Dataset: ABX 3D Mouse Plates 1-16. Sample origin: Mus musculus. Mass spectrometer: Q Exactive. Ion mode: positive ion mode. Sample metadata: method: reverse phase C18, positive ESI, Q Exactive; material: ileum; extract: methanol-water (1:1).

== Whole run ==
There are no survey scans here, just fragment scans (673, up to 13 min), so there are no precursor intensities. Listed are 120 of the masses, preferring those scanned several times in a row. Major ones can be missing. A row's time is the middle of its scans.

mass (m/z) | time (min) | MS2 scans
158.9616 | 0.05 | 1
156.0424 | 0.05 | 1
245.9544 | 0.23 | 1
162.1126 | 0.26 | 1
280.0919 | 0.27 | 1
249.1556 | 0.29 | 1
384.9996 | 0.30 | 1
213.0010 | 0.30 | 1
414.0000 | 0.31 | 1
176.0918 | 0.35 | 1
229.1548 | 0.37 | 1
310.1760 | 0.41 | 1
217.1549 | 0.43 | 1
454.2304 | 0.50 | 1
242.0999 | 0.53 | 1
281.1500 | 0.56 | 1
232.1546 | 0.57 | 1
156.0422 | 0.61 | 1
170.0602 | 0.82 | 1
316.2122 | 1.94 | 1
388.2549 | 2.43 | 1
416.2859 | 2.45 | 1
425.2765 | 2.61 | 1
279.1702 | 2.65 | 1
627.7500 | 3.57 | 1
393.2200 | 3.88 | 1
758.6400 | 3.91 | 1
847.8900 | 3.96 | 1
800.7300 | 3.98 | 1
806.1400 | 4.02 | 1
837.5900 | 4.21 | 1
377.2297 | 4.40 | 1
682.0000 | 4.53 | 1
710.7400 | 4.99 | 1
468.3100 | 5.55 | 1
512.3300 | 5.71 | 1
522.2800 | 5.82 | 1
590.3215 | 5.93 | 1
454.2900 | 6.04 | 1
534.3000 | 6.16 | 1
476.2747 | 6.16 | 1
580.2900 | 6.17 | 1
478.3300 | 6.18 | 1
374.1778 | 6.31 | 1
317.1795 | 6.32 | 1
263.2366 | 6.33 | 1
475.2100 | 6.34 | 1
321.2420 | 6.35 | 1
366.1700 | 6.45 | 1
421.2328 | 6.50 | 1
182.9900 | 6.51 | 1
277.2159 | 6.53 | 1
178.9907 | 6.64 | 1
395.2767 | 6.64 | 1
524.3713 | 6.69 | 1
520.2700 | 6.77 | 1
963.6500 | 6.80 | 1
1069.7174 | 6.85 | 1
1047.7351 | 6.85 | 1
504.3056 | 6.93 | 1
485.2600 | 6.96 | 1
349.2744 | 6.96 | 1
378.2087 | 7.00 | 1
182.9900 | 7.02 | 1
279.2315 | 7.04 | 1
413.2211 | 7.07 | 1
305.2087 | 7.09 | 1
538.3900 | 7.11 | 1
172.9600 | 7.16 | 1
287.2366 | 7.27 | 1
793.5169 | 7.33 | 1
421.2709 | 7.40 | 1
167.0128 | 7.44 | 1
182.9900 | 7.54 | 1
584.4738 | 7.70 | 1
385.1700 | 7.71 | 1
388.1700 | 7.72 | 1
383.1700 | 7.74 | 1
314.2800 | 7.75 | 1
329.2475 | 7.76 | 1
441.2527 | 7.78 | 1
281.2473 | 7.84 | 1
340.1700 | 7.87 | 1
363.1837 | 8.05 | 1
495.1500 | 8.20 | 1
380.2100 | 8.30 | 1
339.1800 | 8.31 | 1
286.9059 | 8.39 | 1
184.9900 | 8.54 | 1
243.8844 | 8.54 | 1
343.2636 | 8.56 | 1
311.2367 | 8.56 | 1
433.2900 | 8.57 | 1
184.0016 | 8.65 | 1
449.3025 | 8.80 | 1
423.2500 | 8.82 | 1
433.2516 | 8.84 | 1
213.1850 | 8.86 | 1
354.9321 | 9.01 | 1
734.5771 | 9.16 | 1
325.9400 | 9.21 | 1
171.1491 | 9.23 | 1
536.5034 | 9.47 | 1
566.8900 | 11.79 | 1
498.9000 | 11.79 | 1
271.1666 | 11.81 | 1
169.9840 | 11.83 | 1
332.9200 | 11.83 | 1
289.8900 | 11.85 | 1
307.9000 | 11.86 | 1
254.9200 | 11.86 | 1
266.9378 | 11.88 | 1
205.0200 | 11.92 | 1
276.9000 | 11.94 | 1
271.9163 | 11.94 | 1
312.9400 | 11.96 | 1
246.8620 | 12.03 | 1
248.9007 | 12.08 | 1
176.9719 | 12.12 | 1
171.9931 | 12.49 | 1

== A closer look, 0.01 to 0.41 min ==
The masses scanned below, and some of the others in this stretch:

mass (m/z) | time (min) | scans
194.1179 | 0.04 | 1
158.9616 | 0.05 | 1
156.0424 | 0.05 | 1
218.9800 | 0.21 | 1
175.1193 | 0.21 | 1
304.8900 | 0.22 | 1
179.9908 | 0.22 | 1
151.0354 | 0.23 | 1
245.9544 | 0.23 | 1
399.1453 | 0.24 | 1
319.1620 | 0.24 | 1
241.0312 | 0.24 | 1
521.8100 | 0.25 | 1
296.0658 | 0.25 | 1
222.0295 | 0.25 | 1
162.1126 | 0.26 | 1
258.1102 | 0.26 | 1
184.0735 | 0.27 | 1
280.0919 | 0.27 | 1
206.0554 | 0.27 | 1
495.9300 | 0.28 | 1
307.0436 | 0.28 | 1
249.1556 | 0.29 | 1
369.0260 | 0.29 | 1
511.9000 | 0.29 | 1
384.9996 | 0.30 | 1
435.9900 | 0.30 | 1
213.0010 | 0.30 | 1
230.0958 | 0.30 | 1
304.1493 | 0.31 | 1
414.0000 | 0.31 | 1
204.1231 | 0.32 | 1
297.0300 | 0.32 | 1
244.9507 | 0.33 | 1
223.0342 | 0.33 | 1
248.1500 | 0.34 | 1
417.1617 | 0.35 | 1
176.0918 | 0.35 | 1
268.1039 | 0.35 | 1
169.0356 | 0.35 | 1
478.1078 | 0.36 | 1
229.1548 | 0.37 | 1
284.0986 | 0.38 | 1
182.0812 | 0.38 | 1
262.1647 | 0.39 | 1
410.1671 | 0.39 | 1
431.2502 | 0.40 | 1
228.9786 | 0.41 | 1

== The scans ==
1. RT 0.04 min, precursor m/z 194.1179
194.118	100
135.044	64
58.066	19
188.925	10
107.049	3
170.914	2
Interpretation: [M]+ of C11H16NO2; best candidate, uncertain: (4-carboxyphenyl)methyl-trimethylazanium, C[N+](C)(C)Cc1ccc(C(=O)O)cc1. (p = 0.57).
Assigned peaks: 58.066 C3H8N+; 107.049 C7H7O+; 135.044 C8H7O2+; 194.118 C11H16NO2+ precursor
Structure candidates for C11H16NO2 [M]+, most likely first: (4-carboxyphenyl)methyl-trimethylazanium, C[N+](C)(C)Cc1ccc(C(=O)O)cc1 (0.57); (3-carboxyphenyl)methyl-trimethylazanium, C[N+](C)(C)Cc1cccc(C(=O)O)c1 (0.06); not listed (0.37)

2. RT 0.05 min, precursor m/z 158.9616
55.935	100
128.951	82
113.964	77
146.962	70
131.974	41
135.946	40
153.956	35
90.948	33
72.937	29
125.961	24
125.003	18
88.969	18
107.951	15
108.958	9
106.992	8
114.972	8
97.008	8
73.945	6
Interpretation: Reads as salt cluster ion. (p = 0.80)

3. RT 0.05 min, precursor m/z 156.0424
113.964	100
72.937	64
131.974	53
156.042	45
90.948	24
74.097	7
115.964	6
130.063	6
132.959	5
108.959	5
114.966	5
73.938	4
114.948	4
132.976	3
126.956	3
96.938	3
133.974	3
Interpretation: Reads as inorganic or metal-containing ion. A better scan would help confirm this. (p = 0.77)

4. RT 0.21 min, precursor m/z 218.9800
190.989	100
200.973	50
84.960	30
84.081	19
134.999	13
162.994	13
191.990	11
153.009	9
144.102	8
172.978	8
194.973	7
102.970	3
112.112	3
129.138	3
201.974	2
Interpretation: Formula: undetermined. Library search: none.

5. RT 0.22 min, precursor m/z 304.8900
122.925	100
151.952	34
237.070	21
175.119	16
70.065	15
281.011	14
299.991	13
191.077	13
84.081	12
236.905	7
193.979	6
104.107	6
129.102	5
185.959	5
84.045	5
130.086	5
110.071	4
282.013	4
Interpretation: Reads as inorganic or metal-containing ion. A better scan would help confirm this. (p = 0.78)

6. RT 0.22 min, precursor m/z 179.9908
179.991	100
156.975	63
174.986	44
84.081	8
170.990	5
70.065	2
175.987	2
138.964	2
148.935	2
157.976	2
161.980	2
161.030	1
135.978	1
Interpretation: Reads as inorganic or metal-containing ion. (p = 0.80)

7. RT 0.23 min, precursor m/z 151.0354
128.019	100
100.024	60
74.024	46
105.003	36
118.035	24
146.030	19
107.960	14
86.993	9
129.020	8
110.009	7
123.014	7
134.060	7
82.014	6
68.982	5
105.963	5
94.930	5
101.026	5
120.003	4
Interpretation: Probably not a sample metabolite as such: magnesium adduct ion, MgC5H7N2O2+. A better scan would help confirm this. (p = 0.77)

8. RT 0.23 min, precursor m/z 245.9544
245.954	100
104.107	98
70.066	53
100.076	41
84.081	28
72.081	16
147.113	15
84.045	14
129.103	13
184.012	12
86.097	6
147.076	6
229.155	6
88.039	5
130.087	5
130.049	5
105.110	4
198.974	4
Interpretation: Formula: undetermined. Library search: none.

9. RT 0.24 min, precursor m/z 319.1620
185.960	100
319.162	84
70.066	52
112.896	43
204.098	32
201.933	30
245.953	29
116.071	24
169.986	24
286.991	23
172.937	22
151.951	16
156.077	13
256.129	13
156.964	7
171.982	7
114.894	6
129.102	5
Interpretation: C12H23N4O6+; most likely C12H22N4O6 as [M+H]+. No structure assigned.

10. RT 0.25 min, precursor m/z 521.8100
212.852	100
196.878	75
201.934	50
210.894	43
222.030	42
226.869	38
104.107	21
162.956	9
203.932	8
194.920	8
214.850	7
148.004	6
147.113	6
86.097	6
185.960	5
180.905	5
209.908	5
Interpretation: Reads as inorganic or metal-containing ion. (p = 0.65)

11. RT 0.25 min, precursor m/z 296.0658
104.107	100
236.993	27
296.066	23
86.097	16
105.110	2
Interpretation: Likely Glycero-3-phosphocholine, C[N+](C)(C)CCOP(=O)([O-])OCC(O)CO (C8H20NO6P, [M+K]+). (p = 0.87).
Assigned peaks: 86.097 C5H12N+; 104.107 C5H14NO+ choline; 236.993 C5H11KO6P+; 296.066 C8H20KNO6P+ precursor
Structure candidates for C8H20NO6P [M+K]+, most likely first: Glycero-3-phosphocholine, C[N+](C)(C)CCOP(=O)([O-])OCC(O)CO (0.87); not listed (0.13)

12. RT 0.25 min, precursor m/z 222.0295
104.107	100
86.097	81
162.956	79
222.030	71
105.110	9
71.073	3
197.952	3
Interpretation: Likely Phosphocholine, C[N+](C)(C)CCOP(=O)([O-])O (C5H14NO4P, [M+K]+). (p = 0.80). Class: Organic phosphoric acids and derivatives.
Assigned peaks: 86.097 C5H12N+; 104.107 C5H14NO+ choline; 162.956 C2H5KO4P+; 222.030 C5H14KNO4P+ precursor
Structure candidates for C5H14NO4P [M+K]+, most likely first: Phosphocholine, C[N+](C)(C)CCOP(=O)([O-])O (0.80); not listed (0.20)

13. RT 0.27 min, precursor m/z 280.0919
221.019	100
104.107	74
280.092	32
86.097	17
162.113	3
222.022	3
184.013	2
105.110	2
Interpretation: Elutes with scan 11, and the two masses fit one molecule, C8H20NO6P, as [M+K]+ there and [M+Na]+ here. Best structure, with high confidence: Glycero-3-phosphocholine, C[N+](C)(C)CCOP(=O)([O-])OCC(O)CO (C8H20NO6P, [M+Na]+). (p = 0.98). Class: Glycerophospholipids.
Assigned peaks: 86.097 C5H12N+; 104.107 C5H14NO+ choline; 221.019 C5H11NaO6P+; 280.092 C8H20NNaO6P+ precursor
Structure candidates for C8H20NO6P [M+Na]+, most likely first: Glycero-3-phosphocholine, C[N+](C)(C)CCOP(=O)([O-])OCC(O)CO (0.98); not listed (0.02)

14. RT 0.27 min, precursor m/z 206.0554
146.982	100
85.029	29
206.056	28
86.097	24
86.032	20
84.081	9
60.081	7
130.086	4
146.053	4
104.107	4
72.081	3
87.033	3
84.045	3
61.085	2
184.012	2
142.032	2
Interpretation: Comes out with scan 12, and the two masses fit one molecule, C5H14NO4P, as [M+K]+ there and [M+Na]+ here. [M+Na]+ of C5H14NO4P; best candidate, uncertain: Phosphocholine, C[N+](C)(C)CCOP(=O)([O-])O. (p = 0.67).
Assigned peaks: 60.081 C3H10N+; 84.081 C5H10N+; 86.097 C5H12N+; 146.982 C2H5NaO4P+; 206.056 C5H14NNaO4P+ precursor
Structure candidates for C5H14NO4P [M+Na]+, most likely first: Phosphocholine, C[N+](C)(C)CCOP(=O)([O-])O (0.67); not listed (0.33)

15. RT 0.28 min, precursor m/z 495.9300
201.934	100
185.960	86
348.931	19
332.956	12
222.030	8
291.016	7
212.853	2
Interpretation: Reads as inorganic or metal-containing ion. (p = 0.80)

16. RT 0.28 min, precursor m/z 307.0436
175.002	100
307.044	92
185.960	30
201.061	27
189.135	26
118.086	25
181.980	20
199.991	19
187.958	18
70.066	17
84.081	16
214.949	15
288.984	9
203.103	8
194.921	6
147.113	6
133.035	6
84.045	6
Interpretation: [M+K]+ of C10H12N4O5; best candidate, uncertain: Inosine, O=c1nc[nH]c2c1ncn2C1OC(CO)C(O)C1O. This ion alone may not settle the call. (p = 0.63).
Assigned peaks: 70.066 C4H8N+; 84.045 C4H6NO+; 84.081 C5H10N+; 175.002 C5H4KN4O+; 201.061 C6H9N4O4+; 307.044 C10H12KN4O5+ precursor

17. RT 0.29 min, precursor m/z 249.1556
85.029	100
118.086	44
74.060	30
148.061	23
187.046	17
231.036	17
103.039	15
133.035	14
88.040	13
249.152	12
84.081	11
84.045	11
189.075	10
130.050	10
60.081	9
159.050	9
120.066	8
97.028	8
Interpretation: Small ions: 148.061 C5H10NO4+, 130.050 C5H8NO3+, 120.066 C4H10NO3+, 118.086 C5H12NO2+, 97.028 C5H5O2+, 88.040 C3H6NO2+, 85.029 C4H5O2+, 84.081 C5H10N+, 84.045 C4H6NO+, 74.060 C3H8NO+, 60.081 C3H10N+. Tentative formulas, best first: C9H21N4O4+, score 0.16. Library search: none.

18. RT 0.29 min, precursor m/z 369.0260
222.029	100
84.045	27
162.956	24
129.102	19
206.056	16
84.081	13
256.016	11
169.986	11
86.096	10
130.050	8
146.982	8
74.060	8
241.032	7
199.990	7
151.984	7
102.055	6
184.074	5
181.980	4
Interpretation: Small ions: 130.050 C5H8NO3+, 129.102 C6H13N2O+, 102.055 C4H8NO2+, 86.096 C5H12N+, 84.081 C5H10N+, 84.045 C4H6NO+, 74.060 C3H8NO+. Formula: undetermined. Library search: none.

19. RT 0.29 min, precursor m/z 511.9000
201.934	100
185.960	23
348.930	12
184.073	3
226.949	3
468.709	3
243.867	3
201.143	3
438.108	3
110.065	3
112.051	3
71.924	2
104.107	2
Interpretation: Reads as inorganic or metal-containing ion. (p = 0.80)

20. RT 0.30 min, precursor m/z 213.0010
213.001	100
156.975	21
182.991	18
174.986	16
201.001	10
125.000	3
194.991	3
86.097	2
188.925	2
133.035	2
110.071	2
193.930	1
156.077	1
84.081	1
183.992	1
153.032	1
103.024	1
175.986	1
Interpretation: Losses from the precursor: H2O to 194.991, CH2O to 182.991, HPO3 to 133.035. Formula: undetermined. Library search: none.

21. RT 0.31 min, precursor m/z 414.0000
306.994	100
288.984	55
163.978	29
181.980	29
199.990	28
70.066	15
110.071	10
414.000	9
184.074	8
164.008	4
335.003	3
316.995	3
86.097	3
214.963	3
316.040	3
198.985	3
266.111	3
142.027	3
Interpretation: Small ions: 110.071 C5H8N3+, 70.066 C4H8N+. Formula: undetermined. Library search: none.

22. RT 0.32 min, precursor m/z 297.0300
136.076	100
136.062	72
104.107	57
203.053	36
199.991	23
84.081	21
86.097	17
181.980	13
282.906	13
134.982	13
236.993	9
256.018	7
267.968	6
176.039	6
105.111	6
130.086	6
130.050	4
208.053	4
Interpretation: Small ions: 86.097 C5H12N+, 84.081 C5H10N+. Formula: undetermined. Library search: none.

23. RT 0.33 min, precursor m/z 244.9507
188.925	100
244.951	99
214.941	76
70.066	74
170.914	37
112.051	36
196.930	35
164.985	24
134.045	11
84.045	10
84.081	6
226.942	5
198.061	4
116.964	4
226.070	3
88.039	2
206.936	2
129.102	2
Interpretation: Reads as inorganic or metal-containing ion. A better scan would help confirm this. (p = 0.78)

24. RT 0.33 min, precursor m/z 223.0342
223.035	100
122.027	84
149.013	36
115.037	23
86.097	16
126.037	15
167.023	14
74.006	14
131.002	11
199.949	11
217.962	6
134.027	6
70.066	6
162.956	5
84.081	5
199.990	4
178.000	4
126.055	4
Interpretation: Formula: undetermined. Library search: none.

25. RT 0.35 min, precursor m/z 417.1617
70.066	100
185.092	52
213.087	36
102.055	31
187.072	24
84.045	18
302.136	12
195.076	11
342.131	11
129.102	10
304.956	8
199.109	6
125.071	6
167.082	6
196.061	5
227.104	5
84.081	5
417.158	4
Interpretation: C16H25N4O9+; most likely C16H24N4O9 as [M+H]+. No structure assigned. (p = 0.99).
Assigned peaks: 70.066 C4H8N+; 84.045 C4H6NO+; 84.081 C5H10N+; 102.055 C4H8NO2+; 125.071 C6H9N2O+; 129.102 C6H13N2O+; 167.082 C8H11N2O2+; 185.092 C8H13N2O3+; 187.072 C7H11N2O4+; 195.076 C9H11N2O3+; 196.061 C9H10NO4+; 213.087 C9H13N2O4+; 227.104 C10H15N2O4+; 302.136 C12H20N3O6+; 417.158 C16H25N4O9+ precursor
Structure candidates for C16H24N4O9 [M+H]+, most likely first: NC(CC(=O)O)C(=O)N1CCCC1C(=O)NC(CCC(=O)O)C(=O)NCC(=O)O (in silico) (0.17); not listed (0.83)

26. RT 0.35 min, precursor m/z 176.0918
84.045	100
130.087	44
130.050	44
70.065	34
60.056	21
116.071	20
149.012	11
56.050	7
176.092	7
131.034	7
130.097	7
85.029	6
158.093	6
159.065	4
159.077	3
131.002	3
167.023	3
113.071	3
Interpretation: Likely Poly(gamma-ethyl L-glutamate), CCOC(=O)CCC(N)C(=O)O (C7H13NO4, [M+H]+). (p = 0.73). Class: Carboxylic acids and derivatives.
Assigned peaks: 56.050 C3H6N+; 70.065 C4H8N+; 84.045 C4H6NO+; 85.029 C4H5O2+; 116.071 C5H10NO2+; 130.050 C5H8NO3+; 130.087 C6H12NO2+; 131.034 C5H7O4+; 176.092 C7H14NO4+ precursor
Structure candidates for C7H13NO4 [M+H]+, most likely first: Poly(gamma-ethyl L-glutamate), CCOC(=O)CCC(N)C(=O)O (0.73); not listed (0.27)

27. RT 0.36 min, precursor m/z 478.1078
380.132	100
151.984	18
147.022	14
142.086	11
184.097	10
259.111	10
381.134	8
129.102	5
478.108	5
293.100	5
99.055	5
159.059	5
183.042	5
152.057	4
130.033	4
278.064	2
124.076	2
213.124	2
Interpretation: Losses from the precursor: H3PO4 to 380.132. Small ions: 142.086 C7H12NO2+, 129.102 C6H13N2O+, 99.055 C4H7N2O+. Formula: undetermined. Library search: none.

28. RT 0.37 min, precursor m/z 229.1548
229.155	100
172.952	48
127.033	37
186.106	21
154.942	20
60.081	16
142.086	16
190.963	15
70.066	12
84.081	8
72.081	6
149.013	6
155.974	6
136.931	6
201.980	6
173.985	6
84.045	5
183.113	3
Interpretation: Composition C11H21N2O3+; not identified further. A better scan would help confirm this.

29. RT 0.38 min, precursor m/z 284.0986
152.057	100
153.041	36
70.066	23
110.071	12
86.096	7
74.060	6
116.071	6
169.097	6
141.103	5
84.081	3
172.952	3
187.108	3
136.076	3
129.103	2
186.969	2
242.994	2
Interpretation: [M+H]+ of C10H13N5O5; best candidate, uncertain: Guanosine, Nc1nc2c(ncn2C2OC(CO)C(O)C2O)c(=O)[nH]1. (p = 0.66). Class: Purine nucleosides.
Assigned peaks: 70.066 C4H8N+; 74.060 C3H8NO+; 110.071 C5H8N3+; 116.071 C5H10NO2+; 141.103 C7H13N2O+; 152.057 C5H6N5O+; 153.041 C5H5N4O2+; 169.097 C8H13N2O2+
Structure candidates for C10H13N5O5 [M+H]+, most likely first: Guanosine, Nc1nc2c(ncn2C2OC(CO)C(O)C2O)c(=O)[nH]1 (0.66); not listed (0.34)

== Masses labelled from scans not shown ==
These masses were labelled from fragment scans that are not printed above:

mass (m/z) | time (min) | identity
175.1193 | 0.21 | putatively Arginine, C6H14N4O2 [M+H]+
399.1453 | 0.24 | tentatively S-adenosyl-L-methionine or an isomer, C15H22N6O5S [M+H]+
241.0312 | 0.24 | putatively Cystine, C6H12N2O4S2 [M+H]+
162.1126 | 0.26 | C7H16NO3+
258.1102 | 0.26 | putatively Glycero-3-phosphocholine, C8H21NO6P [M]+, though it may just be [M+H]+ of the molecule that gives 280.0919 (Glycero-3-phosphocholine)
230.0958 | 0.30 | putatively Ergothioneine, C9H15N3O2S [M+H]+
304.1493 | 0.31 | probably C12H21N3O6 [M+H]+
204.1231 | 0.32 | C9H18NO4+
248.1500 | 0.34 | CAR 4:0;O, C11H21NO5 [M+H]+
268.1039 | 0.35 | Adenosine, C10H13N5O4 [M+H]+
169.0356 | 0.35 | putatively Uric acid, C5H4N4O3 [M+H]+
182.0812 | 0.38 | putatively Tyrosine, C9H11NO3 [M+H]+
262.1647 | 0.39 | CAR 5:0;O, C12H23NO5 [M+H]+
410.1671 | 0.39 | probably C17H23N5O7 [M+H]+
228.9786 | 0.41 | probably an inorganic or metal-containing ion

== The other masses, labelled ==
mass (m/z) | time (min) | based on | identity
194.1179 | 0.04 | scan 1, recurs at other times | tentatively (4-carboxyphenyl)methyl-trimethylazanium, C11H16NO2 [M]+, usually a lab contaminant (perhaps background, or a peak's tail)
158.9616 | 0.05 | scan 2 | probably a salt cluster ion
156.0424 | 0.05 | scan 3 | probably an inorganic or metal-containing ion
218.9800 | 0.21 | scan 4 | unknown
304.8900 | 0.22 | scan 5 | probably an inorganic or metal-containing ion
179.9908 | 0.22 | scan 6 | probably an inorganic or metal-containing ion
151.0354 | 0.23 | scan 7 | probably a magnesium adduct ion
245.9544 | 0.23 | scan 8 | unknown
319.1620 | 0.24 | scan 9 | probably C12H22N4O6 [M+H]+
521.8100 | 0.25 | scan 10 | probably an inorganic or metal-containing ion
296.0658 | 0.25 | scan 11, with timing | probably [M+K]+ of the molecule that gives 280.0919 (Glycero-3-phosphocholine)
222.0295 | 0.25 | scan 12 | likely Phosphocholine, C5H14NO4P [M+K]+
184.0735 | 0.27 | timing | probably [M+H]+ of the molecule that gives 222.0295 (likely Phosphocholine)
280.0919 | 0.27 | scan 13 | Glycero-3-phosphocholine, C8H20NO6P [M+Na]+
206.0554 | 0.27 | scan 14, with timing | probably [M+Na]+ of the molecule that gives 222.0295 (likely Phosphocholine)
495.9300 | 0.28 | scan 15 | probably an inorganic or metal-containing ion
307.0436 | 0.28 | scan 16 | tentatively Inosine, C10H12N4O5 [M+K]+
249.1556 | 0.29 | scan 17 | unknown
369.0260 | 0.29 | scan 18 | unknown
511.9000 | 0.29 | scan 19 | probably an inorganic or metal-containing ion
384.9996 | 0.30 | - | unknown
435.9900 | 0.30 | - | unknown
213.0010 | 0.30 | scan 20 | unknown
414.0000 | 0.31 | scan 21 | unknown
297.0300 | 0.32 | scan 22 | unknown
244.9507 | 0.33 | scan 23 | probably an inorganic or metal-containing ion
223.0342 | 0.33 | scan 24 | unknown
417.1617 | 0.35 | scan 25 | probably C16H24N4O9 [M+H]+
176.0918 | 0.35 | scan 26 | likely Poly(gamma-ethyl L-glutamate), C7H13NO4 [M+H]+
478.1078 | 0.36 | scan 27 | unknown
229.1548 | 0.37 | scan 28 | probably C11H21N2O3+
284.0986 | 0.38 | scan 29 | tentatively Guanosine, C10H13N5O5 [M+H]+
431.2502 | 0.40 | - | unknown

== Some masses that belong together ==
- At 0.25 min, 3 masses probably come from one molecule, likely Phosphocholine (C5H14NO4P): 222.0295 [M+K]+, 184.0735 [M+H]+ and 206.0554 [M+Na]+.
- At 0.27 min, 2 masses probably come from one molecule, Glycero-3-phosphocholine (C8H20NO6P): 280.0919 [M+Na]+ and 296.0658 [M+K]+.